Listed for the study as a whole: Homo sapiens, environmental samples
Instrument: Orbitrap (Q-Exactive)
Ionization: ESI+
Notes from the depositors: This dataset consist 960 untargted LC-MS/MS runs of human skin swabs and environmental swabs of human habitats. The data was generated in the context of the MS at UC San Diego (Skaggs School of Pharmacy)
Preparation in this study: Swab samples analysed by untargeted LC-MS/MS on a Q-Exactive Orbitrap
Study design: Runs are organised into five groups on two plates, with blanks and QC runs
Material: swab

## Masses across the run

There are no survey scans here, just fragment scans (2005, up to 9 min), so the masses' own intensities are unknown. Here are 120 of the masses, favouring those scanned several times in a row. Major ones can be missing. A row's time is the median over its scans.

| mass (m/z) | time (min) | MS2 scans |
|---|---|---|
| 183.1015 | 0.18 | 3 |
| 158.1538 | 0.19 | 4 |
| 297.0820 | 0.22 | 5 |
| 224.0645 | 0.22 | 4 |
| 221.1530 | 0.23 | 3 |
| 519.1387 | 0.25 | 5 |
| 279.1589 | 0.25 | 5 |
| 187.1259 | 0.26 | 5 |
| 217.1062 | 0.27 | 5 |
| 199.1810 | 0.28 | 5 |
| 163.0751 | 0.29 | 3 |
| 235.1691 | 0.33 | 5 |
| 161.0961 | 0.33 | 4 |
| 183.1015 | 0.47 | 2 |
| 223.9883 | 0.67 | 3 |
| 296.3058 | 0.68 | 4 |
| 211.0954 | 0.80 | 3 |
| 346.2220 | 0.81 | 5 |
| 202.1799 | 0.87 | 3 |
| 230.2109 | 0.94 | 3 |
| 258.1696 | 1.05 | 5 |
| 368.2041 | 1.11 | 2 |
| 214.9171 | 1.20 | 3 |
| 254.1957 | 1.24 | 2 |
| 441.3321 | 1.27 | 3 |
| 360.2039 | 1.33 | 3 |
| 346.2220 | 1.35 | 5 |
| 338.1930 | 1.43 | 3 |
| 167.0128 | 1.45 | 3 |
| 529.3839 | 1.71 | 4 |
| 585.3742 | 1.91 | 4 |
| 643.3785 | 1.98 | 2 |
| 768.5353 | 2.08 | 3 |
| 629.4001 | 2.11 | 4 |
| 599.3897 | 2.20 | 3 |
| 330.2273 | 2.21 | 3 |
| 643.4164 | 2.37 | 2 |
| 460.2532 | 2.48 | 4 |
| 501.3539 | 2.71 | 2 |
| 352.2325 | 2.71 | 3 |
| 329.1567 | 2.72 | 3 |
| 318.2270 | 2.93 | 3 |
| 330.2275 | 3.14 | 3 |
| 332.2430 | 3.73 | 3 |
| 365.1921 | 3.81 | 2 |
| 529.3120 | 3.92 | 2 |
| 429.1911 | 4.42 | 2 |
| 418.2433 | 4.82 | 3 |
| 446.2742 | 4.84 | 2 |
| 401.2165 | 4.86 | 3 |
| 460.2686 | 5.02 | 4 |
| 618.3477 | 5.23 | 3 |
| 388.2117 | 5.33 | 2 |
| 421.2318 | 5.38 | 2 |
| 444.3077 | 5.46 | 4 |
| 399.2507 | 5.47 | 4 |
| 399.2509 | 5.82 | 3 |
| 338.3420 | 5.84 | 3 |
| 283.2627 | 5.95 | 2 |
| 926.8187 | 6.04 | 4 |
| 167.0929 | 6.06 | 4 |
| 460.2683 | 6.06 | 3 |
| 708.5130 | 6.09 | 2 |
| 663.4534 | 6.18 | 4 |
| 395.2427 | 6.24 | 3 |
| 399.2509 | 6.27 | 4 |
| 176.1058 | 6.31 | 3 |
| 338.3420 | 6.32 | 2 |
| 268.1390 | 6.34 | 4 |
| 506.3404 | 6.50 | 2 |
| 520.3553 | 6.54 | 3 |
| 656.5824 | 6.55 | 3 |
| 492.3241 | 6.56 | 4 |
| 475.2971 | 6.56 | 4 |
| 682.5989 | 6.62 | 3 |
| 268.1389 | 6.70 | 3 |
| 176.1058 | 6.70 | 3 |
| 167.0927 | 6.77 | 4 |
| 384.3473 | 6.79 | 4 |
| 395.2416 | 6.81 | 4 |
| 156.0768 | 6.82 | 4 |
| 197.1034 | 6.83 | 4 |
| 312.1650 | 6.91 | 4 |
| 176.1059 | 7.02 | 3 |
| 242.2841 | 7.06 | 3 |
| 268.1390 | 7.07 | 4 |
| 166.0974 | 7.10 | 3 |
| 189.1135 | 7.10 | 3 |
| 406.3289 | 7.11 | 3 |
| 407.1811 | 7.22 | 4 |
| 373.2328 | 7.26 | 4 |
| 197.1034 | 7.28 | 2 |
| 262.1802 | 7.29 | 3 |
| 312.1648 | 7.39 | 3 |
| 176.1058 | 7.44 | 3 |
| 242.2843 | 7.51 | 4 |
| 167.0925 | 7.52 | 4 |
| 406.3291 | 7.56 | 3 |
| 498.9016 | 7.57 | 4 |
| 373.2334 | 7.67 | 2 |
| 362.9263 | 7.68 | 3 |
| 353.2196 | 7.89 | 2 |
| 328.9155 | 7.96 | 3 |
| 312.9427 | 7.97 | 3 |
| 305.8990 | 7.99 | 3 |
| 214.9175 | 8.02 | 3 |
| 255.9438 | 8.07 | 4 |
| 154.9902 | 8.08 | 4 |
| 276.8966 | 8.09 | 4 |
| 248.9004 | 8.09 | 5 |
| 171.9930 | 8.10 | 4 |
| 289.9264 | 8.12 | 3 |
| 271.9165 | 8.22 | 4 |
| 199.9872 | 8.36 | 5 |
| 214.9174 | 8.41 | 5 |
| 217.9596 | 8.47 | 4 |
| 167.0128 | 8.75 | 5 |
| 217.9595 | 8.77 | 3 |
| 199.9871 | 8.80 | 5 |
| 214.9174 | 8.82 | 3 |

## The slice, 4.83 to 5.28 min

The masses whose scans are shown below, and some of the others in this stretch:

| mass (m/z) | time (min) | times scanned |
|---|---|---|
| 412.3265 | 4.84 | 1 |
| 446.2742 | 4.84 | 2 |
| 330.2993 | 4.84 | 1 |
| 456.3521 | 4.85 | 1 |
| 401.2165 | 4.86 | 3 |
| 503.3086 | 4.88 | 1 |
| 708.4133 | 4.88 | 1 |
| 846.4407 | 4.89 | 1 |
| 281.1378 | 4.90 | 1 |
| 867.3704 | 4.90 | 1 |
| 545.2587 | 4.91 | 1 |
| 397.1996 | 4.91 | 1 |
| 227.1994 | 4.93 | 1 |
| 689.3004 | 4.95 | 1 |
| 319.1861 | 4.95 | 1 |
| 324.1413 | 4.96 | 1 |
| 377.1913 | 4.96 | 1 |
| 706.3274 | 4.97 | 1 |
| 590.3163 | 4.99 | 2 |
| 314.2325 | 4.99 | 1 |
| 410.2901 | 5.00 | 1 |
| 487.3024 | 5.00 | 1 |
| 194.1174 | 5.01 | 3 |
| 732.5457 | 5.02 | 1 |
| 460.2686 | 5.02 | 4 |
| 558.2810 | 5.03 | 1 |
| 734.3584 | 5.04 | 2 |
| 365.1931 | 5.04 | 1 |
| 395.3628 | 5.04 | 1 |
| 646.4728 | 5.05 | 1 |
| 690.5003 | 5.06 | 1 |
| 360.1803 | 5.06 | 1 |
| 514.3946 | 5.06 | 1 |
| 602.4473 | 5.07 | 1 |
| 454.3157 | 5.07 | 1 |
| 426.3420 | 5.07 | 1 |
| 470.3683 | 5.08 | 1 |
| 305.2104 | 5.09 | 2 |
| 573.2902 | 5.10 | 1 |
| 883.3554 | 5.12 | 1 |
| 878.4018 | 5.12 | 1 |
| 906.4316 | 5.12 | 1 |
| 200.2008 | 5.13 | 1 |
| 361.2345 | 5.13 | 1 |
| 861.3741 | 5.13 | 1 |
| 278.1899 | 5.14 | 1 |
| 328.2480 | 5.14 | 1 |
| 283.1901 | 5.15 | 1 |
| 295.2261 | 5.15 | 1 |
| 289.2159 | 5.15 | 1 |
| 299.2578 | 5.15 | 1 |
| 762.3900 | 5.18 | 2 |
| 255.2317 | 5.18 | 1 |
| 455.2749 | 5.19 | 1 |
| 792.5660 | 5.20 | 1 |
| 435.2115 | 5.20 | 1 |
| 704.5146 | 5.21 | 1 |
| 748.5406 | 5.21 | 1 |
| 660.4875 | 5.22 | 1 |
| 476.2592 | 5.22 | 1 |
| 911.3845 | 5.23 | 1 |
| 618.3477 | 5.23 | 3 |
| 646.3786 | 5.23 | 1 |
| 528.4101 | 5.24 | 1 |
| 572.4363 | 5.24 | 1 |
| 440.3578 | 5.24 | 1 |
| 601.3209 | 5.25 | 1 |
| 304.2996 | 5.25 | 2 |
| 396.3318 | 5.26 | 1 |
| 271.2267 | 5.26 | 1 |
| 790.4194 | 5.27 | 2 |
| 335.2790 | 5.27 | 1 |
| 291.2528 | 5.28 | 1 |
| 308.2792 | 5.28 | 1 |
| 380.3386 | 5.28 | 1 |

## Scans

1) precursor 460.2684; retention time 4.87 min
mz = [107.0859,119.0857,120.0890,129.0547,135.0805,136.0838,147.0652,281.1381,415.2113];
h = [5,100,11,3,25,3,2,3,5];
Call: Ion formula probably C26H38NO6+. A better scan would help confirm this. Confidence 0.86.
Peaks:
- 107.0859 C8H11+
- 119.0857 C9H11+
- 135.0805 C9H11O+
- 415.2113 C24H31O6+ loss of C2H7N

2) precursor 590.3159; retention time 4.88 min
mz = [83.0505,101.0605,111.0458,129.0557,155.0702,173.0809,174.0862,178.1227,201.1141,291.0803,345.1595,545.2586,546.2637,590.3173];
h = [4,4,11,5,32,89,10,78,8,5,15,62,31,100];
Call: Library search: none. Formula: undetermined. Precursor loses C2H7N to 545.2586. Low-mass fragments fit 129.0557 C6H9O3+.

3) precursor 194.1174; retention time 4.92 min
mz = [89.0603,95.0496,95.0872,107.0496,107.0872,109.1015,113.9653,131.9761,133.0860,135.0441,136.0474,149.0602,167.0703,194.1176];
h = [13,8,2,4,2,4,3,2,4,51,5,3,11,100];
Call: Ion formula probably C11H16NO2+. Confidence 0.87.
Peaks:
- 95.0496 C6H7O+ loss of C5H9NO
- 107.0496 C7H7O+ loss of C4H9NO
- 109.1015 C8H13+ loss of C3H3NO2
- 135.0441 C8H7O2+ loss of C3H9N
- 149.0602 C9H9O2+ loss of C2H7N
- 194.1176 C11H16NO2+ (precursor)

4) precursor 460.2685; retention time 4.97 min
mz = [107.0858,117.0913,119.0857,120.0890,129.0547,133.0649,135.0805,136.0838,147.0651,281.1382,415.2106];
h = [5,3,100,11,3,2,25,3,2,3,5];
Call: Ion formula probably C26H38NO6+. A better scan would help confirm this. Confidence 0.86.
Peaks:
- 107.0858 C8H11+
- 119.0857 C9H11+
- 135.0805 C9H11O+
- 415.2106 C24H31O6+ loss of C2H7N

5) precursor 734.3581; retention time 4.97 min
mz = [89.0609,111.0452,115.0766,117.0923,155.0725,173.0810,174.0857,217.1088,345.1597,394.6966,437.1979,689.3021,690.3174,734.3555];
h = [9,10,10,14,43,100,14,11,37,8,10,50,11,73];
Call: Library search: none. Formula: undetermined. Precursor loses C2H7N to 689.3021. Low-mass fragments fit 111.0452 C6H7O2+.

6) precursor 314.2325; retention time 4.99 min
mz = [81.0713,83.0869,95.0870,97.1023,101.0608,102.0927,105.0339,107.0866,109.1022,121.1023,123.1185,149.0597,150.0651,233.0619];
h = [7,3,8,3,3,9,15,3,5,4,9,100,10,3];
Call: The ion is C17H32NO4+. A better scan would help confirm this. Confidence 0.91.
Peaks:
- 105.0339 C7H5O+
- 109.1022 C8H13+
- 149.0597 C9H9O2+

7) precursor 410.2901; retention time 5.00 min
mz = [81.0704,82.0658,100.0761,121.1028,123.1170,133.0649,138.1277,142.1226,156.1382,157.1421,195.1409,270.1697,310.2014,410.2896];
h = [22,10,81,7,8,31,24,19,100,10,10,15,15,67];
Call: A weak lead: FA 18:2 amide of glutamic acid, C23H39NO5, [M+H]+. A better scan would help confirm this. Confidence 0.51.
Peaks:
- 81.0704 C6H9+
- 82.0658 C5H8N+
- 100.0761 C5H10NO+
- 133.0649 C9H9O+
- 138.1277 C9H16N+
- 142.1226 C8H16NO+
- 156.1382 C9H18NO+
- 270.1697 C14H24NO4+
- 310.2014 C17H28NO4+
- 410.2896 C23H40NO5+ (precursor)

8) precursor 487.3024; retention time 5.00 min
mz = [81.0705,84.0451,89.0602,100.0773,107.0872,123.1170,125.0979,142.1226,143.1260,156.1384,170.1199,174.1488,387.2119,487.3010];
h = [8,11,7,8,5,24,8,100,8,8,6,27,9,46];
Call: Ion formula probably C27H44NaO6+. The call may need more than this one scan. Some main peaks are unassigned, so the spectrum may be mixed.

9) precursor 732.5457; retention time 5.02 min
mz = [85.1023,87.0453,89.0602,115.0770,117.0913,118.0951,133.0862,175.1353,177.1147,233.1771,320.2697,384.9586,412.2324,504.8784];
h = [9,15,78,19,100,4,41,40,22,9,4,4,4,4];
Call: Ion formula probably C36H78NO13+. Confidence 0.82.
Peaks:
- 85.1023 C6H13+
- 87.0453 C4H7O2+
- 89.0602 C4H9O2+
- 117.0913 C6H13O2+
- 133.0862 C6H13O3+
- 175.1353 C12H17N+•
- 177.1147 C11H15NO+•

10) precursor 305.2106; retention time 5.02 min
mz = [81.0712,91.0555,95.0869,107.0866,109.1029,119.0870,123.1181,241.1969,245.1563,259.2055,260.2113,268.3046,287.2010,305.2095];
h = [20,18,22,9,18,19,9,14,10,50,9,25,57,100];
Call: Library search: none. Formula: undetermined. Precursor loses H2O to 287.2010, CH2O2 to 259.2055. Low-mass fragments fit 107.0866 C8H11+.

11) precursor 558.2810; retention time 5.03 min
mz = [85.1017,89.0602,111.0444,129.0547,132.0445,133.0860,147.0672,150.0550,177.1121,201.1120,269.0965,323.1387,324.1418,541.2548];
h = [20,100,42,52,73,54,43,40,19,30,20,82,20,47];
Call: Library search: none. Formula candidates: C29H40N3O8+, score 0.68. Assuming C29H40N3O8+: fragments: 541.2548 C29H37N2O8+, 323.1387 C19H19N2O3+, 269.0965 C20H13O+, 201.1120 C10H17O4+, 150.0550 C8H8NO2+, 132.0445 C8H6NO+, 129.0547 C6H9O3+, 111.0444 C6H7O2+, 85.1017 C6H13+. Precursor loses NH3 to 541.2548.

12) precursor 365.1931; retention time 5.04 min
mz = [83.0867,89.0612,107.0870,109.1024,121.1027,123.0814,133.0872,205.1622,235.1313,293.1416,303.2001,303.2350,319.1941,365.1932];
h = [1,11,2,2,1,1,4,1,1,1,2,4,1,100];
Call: Ion formula probably C18H30NaO6+.

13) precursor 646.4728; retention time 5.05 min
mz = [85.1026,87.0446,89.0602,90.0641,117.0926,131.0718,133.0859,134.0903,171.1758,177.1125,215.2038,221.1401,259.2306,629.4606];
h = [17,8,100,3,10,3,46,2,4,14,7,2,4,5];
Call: Likely formula C31H64O12 ([M+NH4]+, ion C31H68NO12+). Confidence 0.96. Class: Organooxygen compounds.
Peaks:
- 87.0446 C4H7O2+
- 89.0602 C4H9O2+
- 133.0859 C6H13O3+
- 171.1758 C11H23O+
- 177.1125 C8H17O4+
Possible structures for C31H64O12 [M+NH4]+ (probability):
- 45% CCCCCCCCCOCCOCCOCCOCCOCCOCCOCCOCCOCCOCCOCCO
- 55% not listed

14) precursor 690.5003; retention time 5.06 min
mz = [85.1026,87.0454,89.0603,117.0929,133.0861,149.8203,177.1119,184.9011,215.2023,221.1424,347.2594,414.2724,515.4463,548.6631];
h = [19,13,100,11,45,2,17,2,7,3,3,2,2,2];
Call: Likely formula C33H68O13 ([M+NH4]+, ion C33H72NO13+). Confidence 0.94. Class: Organooxygen compounds.
Peaks:
- 89.0603 C4H9O2+
- 133.0861 C6H13O3+
- 177.1119 C8H17O4+
- 215.2023 C13H27O2+
Possible structures for C33H68O13 [M+NH4]+ (probability):
- 53% CCCCCCCCCOCCOCCOCCOCCOCCOCCOCCOCCOCCOCCOCCOCCO
- 47% not listed

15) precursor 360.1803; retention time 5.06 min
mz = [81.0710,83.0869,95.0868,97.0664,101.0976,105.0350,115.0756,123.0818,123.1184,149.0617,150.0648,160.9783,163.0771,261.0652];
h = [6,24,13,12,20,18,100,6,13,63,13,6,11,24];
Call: Ion formula probably C20H26NO5+. A better scan would help confirm this.

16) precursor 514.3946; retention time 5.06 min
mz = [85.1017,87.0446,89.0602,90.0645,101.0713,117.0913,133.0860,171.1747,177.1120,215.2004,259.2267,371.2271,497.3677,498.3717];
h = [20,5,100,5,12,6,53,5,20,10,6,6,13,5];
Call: [M+NH4]+ of C25H52O9; best candidate, uncertain: CCCCCCCCCOCCOCCOCCOCCOCCOCCOCCOCCO. Confidence 0.64. Class: Organooxygen compounds.
Peaks:
- 85.1017 C6H13+
- 87.0446 C4H7O2+
- 89.0602 C4H9O2+
- 117.0913 C6H13O2+
- 133.0860 C6H13O3+
- 171.1747 C11H23O+
- 177.1120 C8H17O4+
- 215.2004 C13H27O2+
- 259.2267 C15H31O3+
- 371.2271 C16H35O9+
- 497.3677 C25H53O9+ loss of NH3
Possible structures for C25H52O9 [M+NH4]+ (probability):
- 64% CCCCCCCCCOCCOCCOCCOCCOCCOCCOCCOCCO
- 36% not listed

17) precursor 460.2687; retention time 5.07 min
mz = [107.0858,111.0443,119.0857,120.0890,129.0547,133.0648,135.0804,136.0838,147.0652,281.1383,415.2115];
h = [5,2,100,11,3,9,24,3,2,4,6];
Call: Ion formula probably C26H38NO6+. A better scan would help confirm this. Confidence 0.86.
Peaks:
- 107.0858 C8H11+
- 119.0857 C9H11+
- 133.0648 C9H9O+
- 135.0804 C9H11O+
- 415.2115 C24H31O6+ loss of C2H7N

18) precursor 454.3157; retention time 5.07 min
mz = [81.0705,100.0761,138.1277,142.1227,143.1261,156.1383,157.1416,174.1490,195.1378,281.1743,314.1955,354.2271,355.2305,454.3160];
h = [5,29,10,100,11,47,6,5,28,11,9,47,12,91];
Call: Likely formula C25H43NO6 ([M+H]+, ion C25H44NO6+). Confidence 0.77.
Peaks:
- 81.0705 C6H9+
- 100.0761 C5H10NO+
- 138.1277 C9H16N+
- 142.1227 C8H16NO+
- 156.1383 C9H18NO+
- 174.1490 C9H20NO2+
- 195.1378 C12H19O2+
- 281.1743 C16H25O4+
- 354.2271 C19H32NO5+
- 454.3160 C25H44NO6+ (precursor)

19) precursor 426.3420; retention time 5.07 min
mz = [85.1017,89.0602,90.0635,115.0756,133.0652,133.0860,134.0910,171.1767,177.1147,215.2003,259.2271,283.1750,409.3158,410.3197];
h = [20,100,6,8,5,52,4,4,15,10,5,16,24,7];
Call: [M+NH4]+ of C21H44O7; best candidate, uncertain: CCCCCCCCCOCCOCCOCCOCCOCCOCCO. Confidence 0.65.
Peaks:
- 85.1017 C6H13+
- 89.0602 C4H9O2+
- 115.0756 C6H11O2+
- 133.0652 C9H9O+
- 133.0860 C6H13O3+
- 177.1147 C11H15NO+•
- 215.2003 C13H27O2+
- 283.1750 C12H27O7+
- 409.3158 C21H45O7+ loss of NH3
Possible structures for C21H44O7 [M+NH4]+ (probability):
- 65% CCCCCCCCCOCCOCCOCCOCCOCCOCCO
- 35% not listed

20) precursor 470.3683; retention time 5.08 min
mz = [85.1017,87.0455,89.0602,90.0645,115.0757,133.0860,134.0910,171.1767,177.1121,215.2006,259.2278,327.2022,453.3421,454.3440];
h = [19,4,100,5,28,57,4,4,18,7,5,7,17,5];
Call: [M+NH4]+ of C23H48O8; best candidate, uncertain: CCCCCCCCCOCCOCCOCCOCCOCCOCCOCCO. Confidence 0.61. Class: Organooxygen compounds.
Peaks:
- 85.1017 C6H13+
- 89.0602 C4H9O2+
- 115.0757 C6H11O2+
- 133.0860 C6H13O3+
- 177.1121 C8H17O4+
- 215.2006 C13H27O2+
- 327.2022 C14H31O8+
- 453.3421 C23H49O8+ loss of NH3
Possible structures for C23H48O8 [M+NH4]+ (probability):
- 61% CCCCCCCCCOCCOCCOCCOCCOCCOCCOCCO
- 39% not listed

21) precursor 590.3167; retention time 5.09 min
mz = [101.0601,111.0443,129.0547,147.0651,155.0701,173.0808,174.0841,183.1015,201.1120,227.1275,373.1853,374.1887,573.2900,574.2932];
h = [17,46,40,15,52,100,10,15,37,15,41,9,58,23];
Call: Likely formula C28H44O12 ([M+NH4]+, ion C28H48NO12+). Confidence 0.98.
Peaks:
- 101.0601 C5H9O2+
- 111.0443 C6H7O2+
- 129.0547 C6H9O3+
- 147.0651 C6H11O4+
- 155.0701 C8H11O3+
- 173.0808 C8H13O4+
- 183.1015 C10H15O3+
- 201.1120 C10H17O4+
- 227.1275 C12H19O4+
- 373.1853 C18H29O8+
- 573.2900 C28H45O12+ loss of NH3

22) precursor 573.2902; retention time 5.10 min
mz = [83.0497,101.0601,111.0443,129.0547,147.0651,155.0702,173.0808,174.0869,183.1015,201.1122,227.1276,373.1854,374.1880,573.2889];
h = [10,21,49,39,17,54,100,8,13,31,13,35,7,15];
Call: The ion is C28H45O12+. Another ion of the same compound would help confirm this. Confidence 0.97.
Peaks:
- 83.0497 C5H7O+
- 101.0601 C5H9O2+
- 111.0443 C6H7O2+
- 129.0547 C6H9O3+
- 147.0651 C6H11O4+
- 155.0702 C8H11O3+
- 173.0808 C8H13O4+
- 183.1015 C10H15O3+
- 201.1122 C10H17O4+
- 227.1276 C12H19O4+
- 373.1854 C18H29O8+
- 573.2889 C28H45O12+ (precursor)

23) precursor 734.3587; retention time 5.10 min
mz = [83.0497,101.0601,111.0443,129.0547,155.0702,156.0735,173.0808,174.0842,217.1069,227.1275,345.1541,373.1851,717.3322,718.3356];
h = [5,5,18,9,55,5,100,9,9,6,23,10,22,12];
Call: Likely formula C34H52O16 ([M+NH4]+, ion C34H56NO16+). Confidence 0.99. Class: Carboxylic acids and derivatives.
Peaks:
- 83.0497 C5H7O+
- 101.0601 C5H9O2+
- 111.0443 C6H7O2+
- 129.0547 C6H9O3+
- 155.0702 C8H11O3+
- 173.0808 C8H13O4+
- 217.1069 C10H17O5+
- 227.1275 C12H19O4+
- 345.1541 C16H25O8+
- 373.1851 C18H29O8+
- 717.3322 C34H53O16+ loss of NH3

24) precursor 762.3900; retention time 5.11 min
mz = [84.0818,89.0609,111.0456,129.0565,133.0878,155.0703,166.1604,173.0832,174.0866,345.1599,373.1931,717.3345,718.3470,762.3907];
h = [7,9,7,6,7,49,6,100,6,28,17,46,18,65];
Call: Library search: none. Formula: undetermined. Precursor loses C2H7N to 717.3345. Low-mass fragments fit 166.1604 C11H20N+, 84.0818 C5H10N+.

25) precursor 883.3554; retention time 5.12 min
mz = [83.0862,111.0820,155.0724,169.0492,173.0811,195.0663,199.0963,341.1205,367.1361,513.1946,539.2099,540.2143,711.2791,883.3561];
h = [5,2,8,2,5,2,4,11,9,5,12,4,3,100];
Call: Likely formula C40H60O20 ([M+Na]+, ion C40H60NaO20+). Confidence 0.76.
Peaks:
- 83.0862 C6H11+
- 169.0492 C8H9O4+
- 173.0811 C8H13O4+
- 195.0663 C10H11O4+
- 199.0963 C10H15O4+
- 341.1205 C14H22NaO8+
- 367.1361 C16H24NaO8+
- 513.1946 C22H34NaO12+
- 539.2099 C24H36NaO12+
- 883.3561 C40H60NaO20+ (precursor)
Possible structures for C40H60O20 [M+Na]+ (probability):
- 12% O=C1CCCCC(=O)OCCOC(=O)CCCCC(=O)OCCOC(=O)CCCCC(=O)OCCOC(=O)CCCCC(=O)OCCOC(=O)CCCCC(=O)OCCO1 (in silico)
- 88% not listed

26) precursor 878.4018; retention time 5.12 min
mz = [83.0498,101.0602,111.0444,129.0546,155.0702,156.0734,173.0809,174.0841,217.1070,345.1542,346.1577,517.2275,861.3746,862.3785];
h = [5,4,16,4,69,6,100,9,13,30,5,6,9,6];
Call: Appears at about the same time as scan 25, and the two masses fit one molecule, C40H60O20, as [M+Na]+ there and [M+NH4]+ here. So this ion is probably C40H64NO20+.
Peaks:
- 83.0498 C5H7O+
- 101.0602 C5H9O2+
- 111.0444 C6H7O2+
- 129.0546 C6H9O3+
- 155.0702 C8H11O3+
- 173.0809 C8H13O4+
- 217.1070 C10H17O5+
- 345.1542 C16H25O8+
- 517.2275 C24H37O12+
- 861.3746 C40H61O20+ loss of NH3

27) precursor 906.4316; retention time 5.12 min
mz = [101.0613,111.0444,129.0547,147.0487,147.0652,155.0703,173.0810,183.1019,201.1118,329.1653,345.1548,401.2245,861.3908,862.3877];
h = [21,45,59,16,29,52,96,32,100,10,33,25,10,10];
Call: Ion formula probably C42H68NO20+. Confidence 0.60.
Peaks:
- 111.0444 C6H7O2+
- 129.0547 C6H9O3+
- 147.0652 C6H11O4+
- 155.0703 C8H11O3+
- 173.0810 C8H13O4+
- 183.1019 C10H15O3+
- 201.1118 C10H17O4+
- 345.1548 C16H25O8+

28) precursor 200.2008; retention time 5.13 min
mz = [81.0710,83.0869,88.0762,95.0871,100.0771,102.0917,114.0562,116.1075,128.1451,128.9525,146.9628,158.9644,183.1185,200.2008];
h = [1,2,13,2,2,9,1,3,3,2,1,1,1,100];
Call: Likely formula C12H25NO ([M+H]+, ion C12H26NO+). A better scan would help confirm this. Confidence 0.92.
Peaks:
- 81.0710 C6H9+
- 88.0762 C4H10NO+
- 102.0917 C5H12NO+ loss of C7H14
- 116.1075 C6H14NO+ loss of C6H12
- 200.2008 C12H26NO+ (precursor)
Possible structures for C12H25NO [M+H]+ (probability):
- 27% N,N-Dimethyldecanamide, CCCCCCCCCC(=O)N(C)C
- 9% Dodecanamide, CCCCCCCCCCCC(N)=O
- 64% not listed

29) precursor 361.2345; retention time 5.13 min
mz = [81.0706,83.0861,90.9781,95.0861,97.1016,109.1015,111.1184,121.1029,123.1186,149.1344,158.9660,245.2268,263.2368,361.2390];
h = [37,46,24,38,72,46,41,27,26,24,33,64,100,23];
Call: The ion is C20H34NaO4+. Another ion of the same compound would help confirm this.

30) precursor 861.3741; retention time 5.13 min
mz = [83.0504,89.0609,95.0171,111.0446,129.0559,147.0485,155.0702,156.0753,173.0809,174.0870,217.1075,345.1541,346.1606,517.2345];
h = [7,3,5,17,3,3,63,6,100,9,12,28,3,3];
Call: Elutes with scan 25, and the two masses fit one molecule, C40H60O20, as [M+Na]+ there and [M+H]+ here. That would make the ion C40H61O20+.
Peaks:
- 83.0504 C5H7O+
- 111.0446 C6H7O2+
- 155.0702 C8H11O3+
- 173.0809 C8H13O4+
- 217.1075 C10H17O5+
- 345.1541 C16H25O8+

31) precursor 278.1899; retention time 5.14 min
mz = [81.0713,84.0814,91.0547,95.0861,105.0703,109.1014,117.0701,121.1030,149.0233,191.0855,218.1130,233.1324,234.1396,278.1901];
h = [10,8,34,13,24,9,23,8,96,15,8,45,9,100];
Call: The ion is C20H24N+. Confidence 1.00. Class: Dibenzocycloheptenes.
Peaks:
- 84.0814 C5H10N+
- 91.0547 C7H7+
- 95.0861 C7H11+
- 105.0703 C8H9+
- 109.1014 C8H13+
- 117.0701 C9H9+
- 191.0855 C15H11+ loss of C5H13N
- 233.1324 C18H17+ loss of C2H7N
- 278.1901 C20H24N+ (precursor)

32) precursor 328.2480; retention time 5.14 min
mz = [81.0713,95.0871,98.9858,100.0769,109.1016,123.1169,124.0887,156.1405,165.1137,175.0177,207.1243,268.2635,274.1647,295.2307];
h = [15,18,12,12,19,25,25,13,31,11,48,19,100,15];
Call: Ion formula probably C18H34NO4+. Another ion of the same compound would help confirm this. Some main peaks are unassigned, so the spectrum may be mixed.

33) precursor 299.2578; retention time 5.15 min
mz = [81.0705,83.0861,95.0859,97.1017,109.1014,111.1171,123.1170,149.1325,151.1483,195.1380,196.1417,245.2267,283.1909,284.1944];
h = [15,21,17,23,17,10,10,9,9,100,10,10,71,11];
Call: Likely formula C18H34O3 ([M+H]+, ion C18H35O3+). Some main peaks are unassigned, so the spectrum may be mixed.

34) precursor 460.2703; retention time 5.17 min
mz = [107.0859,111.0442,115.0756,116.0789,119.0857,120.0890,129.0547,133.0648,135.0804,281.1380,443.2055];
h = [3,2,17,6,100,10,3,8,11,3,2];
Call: Ion formula probably C26H38NO6+. A better scan would help confirm this. Confidence 0.75.
Peaks:
- 115.0756 C6H11O2+
- 119.0857 C9H11+
- 133.0648 C9H9O+
- 135.0804 C9H11O+

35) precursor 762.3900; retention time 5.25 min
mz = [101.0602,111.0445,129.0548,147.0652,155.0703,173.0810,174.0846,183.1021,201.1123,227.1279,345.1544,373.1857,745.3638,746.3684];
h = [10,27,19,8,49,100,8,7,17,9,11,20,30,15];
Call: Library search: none. Formula: undetermined. Precursor loses NH3 to 745.3638. Low-mass fragments fit 111.0445 C6H7O2+, 101.0602 C5H9O2+.

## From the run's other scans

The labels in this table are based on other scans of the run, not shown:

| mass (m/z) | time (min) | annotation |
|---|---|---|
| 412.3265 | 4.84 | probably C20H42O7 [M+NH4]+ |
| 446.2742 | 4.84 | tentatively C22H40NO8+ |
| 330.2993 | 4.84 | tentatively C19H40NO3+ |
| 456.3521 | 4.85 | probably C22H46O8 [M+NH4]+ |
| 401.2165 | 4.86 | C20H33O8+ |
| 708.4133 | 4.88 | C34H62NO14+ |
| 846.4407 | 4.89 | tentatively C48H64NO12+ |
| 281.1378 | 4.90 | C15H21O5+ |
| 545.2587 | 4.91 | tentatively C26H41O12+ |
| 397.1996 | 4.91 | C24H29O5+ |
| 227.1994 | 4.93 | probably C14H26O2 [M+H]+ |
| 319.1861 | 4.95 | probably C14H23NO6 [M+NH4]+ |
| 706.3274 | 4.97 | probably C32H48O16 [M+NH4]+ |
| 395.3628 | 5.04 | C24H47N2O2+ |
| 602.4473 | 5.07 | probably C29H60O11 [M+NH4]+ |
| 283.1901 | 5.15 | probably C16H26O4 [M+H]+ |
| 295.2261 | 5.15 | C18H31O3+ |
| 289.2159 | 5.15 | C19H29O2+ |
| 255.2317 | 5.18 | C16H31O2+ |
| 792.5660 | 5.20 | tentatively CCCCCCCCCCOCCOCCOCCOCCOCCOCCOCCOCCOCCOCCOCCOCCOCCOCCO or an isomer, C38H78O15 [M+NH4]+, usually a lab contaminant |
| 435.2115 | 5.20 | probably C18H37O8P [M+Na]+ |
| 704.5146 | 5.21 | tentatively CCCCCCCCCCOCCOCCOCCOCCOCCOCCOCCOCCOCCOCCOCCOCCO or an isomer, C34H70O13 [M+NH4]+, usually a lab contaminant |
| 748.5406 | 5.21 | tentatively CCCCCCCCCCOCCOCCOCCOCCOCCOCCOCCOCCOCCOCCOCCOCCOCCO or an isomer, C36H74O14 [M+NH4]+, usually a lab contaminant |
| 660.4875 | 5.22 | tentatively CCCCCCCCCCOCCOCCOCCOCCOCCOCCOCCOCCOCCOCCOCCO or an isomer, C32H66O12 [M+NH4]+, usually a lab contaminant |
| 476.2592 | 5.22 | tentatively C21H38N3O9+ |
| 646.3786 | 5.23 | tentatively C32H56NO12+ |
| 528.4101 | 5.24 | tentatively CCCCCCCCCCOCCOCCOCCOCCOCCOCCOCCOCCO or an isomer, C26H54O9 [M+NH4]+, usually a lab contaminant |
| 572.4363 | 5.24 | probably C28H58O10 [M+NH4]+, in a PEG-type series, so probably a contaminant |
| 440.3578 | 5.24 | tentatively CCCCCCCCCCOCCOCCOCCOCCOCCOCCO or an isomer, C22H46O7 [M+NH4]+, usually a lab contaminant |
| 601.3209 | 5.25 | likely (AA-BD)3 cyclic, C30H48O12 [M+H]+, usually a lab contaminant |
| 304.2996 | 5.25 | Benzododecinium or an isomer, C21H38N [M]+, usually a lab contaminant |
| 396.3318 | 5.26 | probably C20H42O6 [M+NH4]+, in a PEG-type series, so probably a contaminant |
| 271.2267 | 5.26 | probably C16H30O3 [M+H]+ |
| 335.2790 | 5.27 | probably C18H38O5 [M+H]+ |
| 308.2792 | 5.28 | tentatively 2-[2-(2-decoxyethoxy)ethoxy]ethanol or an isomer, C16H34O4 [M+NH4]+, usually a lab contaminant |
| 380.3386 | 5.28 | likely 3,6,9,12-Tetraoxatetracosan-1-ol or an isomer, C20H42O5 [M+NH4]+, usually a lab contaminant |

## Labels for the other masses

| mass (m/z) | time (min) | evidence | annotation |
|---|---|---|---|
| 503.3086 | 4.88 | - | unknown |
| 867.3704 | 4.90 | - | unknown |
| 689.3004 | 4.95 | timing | probably [M+H]+ of the molecule that gives 706.3274 (C32H48O16) |
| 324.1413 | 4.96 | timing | probably [M+Na]+ of the molecule that gives 319.1861 (C14H23NO6) |
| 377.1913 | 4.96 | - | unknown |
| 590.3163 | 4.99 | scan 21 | probably C28H44O12 [M+NH4]+ |
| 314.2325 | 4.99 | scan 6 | probably C17H32NO4+ |
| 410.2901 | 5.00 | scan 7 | tentatively FA 18:2 amide of glutamic acid, C23H39NO5 [M+H]+ |
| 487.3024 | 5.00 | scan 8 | tentatively C27H44NaO6+ (the spectrum may be mixed) |
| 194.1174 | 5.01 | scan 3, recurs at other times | tentatively C11H16NO2+ (perhaps background, or a peak's tail) |
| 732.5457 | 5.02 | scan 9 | tentatively C36H78NO13+ |
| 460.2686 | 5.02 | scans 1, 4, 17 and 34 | tentatively C26H38NO6+ |
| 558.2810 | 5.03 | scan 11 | unknown |
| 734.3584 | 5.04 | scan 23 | probably C34H52O16 [M+NH4]+ |
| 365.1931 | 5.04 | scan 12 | tentatively C18H30NaO6+ |
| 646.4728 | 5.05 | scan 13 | probably C31H64O12 [M+NH4]+ |
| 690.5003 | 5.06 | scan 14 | probably C33H68O13 [M+NH4]+ |
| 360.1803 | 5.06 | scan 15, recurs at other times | tentatively C20H26NO5+ (perhaps background, or a peak's tail) |
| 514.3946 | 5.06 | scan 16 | tentatively CCCCCCCCCOCCOCCOCCOCCOCCOCCOCCOCCO, C25H52O9 [M+NH4]+, usually a lab contaminant |
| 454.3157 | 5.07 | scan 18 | probably C25H43NO6 [M+H]+ |
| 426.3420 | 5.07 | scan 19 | tentatively CCCCCCCCCOCCOCCOCCOCCOCCOCCO, C21H44O7 [M+NH4]+, usually a lab contaminant |
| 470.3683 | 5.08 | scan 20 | tentatively CCCCCCCCCOCCOCCOCCOCCOCCOCCOCCO, C23H48O8 [M+NH4]+, usually a lab contaminant |
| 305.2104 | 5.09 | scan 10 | unknown |
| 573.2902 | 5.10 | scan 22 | probably C28H45O12+ |
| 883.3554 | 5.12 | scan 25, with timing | probably [M+Na]+ of the molecule that gives 861.3741 (C40H60O20) |
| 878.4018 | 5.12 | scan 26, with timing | probably [M+NH4]+ of the molecule that gives 861.3741 (C40H60O20) |
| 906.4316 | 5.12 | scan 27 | tentatively C42H68NO20+ |
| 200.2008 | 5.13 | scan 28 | probably C12H25NO [M+H]+ |
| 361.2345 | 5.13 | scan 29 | probably C20H34NaO4+ |
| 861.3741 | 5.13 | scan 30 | probably C40H60O20 [M+H]+ |
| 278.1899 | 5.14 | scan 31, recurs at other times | C20H24N+ (perhaps background, or a peak's tail) |
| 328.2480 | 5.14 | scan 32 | tentatively C18H34NO4+ (the spectrum may be mixed) |
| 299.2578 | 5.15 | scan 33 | probably C18H34O3 [M+H]+ (the spectrum may be mixed) |
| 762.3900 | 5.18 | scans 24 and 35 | unknown |
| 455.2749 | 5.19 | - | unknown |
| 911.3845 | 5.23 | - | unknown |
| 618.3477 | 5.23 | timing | probably [M+NH4]+ of the molecule that gives 601.3209 (likely (AA-BD)3 cyclic), usually a lab contaminant |
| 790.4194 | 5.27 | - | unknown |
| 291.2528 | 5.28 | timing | probably [M+H]+ of the molecule that gives 308.2792 (tentatively 2-[2-(2-decoxyethoxy)ethoxy]ethanol or an isomer), usually a lab contaminant |

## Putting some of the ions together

- At 4.95 min, 2 masses probably come from one molecule, C14H23NO6: 319.1861 [M+NH4]+ and 324.1413 [M+Na]+.
- At 4.97 min, 2 masses probably come from one molecule, C32H48O16: 706.3274 [M+NH4]+ and 689.3004 [M+H]+.
- At 5.13 min, 3 masses probably come from one molecule, C40H60O20: 861.3741 [M+H]+, 883.3554 [M+Na]+ and 878.4018 [M+NH4]+.
- At 5.25 min, 2 masses probably come from one molecule, likely (AA-BD)3 cyclic (C30H48O12), usually a lab contaminant: 601.3209 [M+H]+ and 618.3477 [M+NH4]+.
- At 5.28 min, 2 masses probably come from one molecule, tentatively 2-[2-(2-decoxyethoxy)ethoxy]ethanol or an isomer (C16H34O4), usually a lab contaminant: 308.2792 [M+NH4]+ and 291.2528 [M+H]+.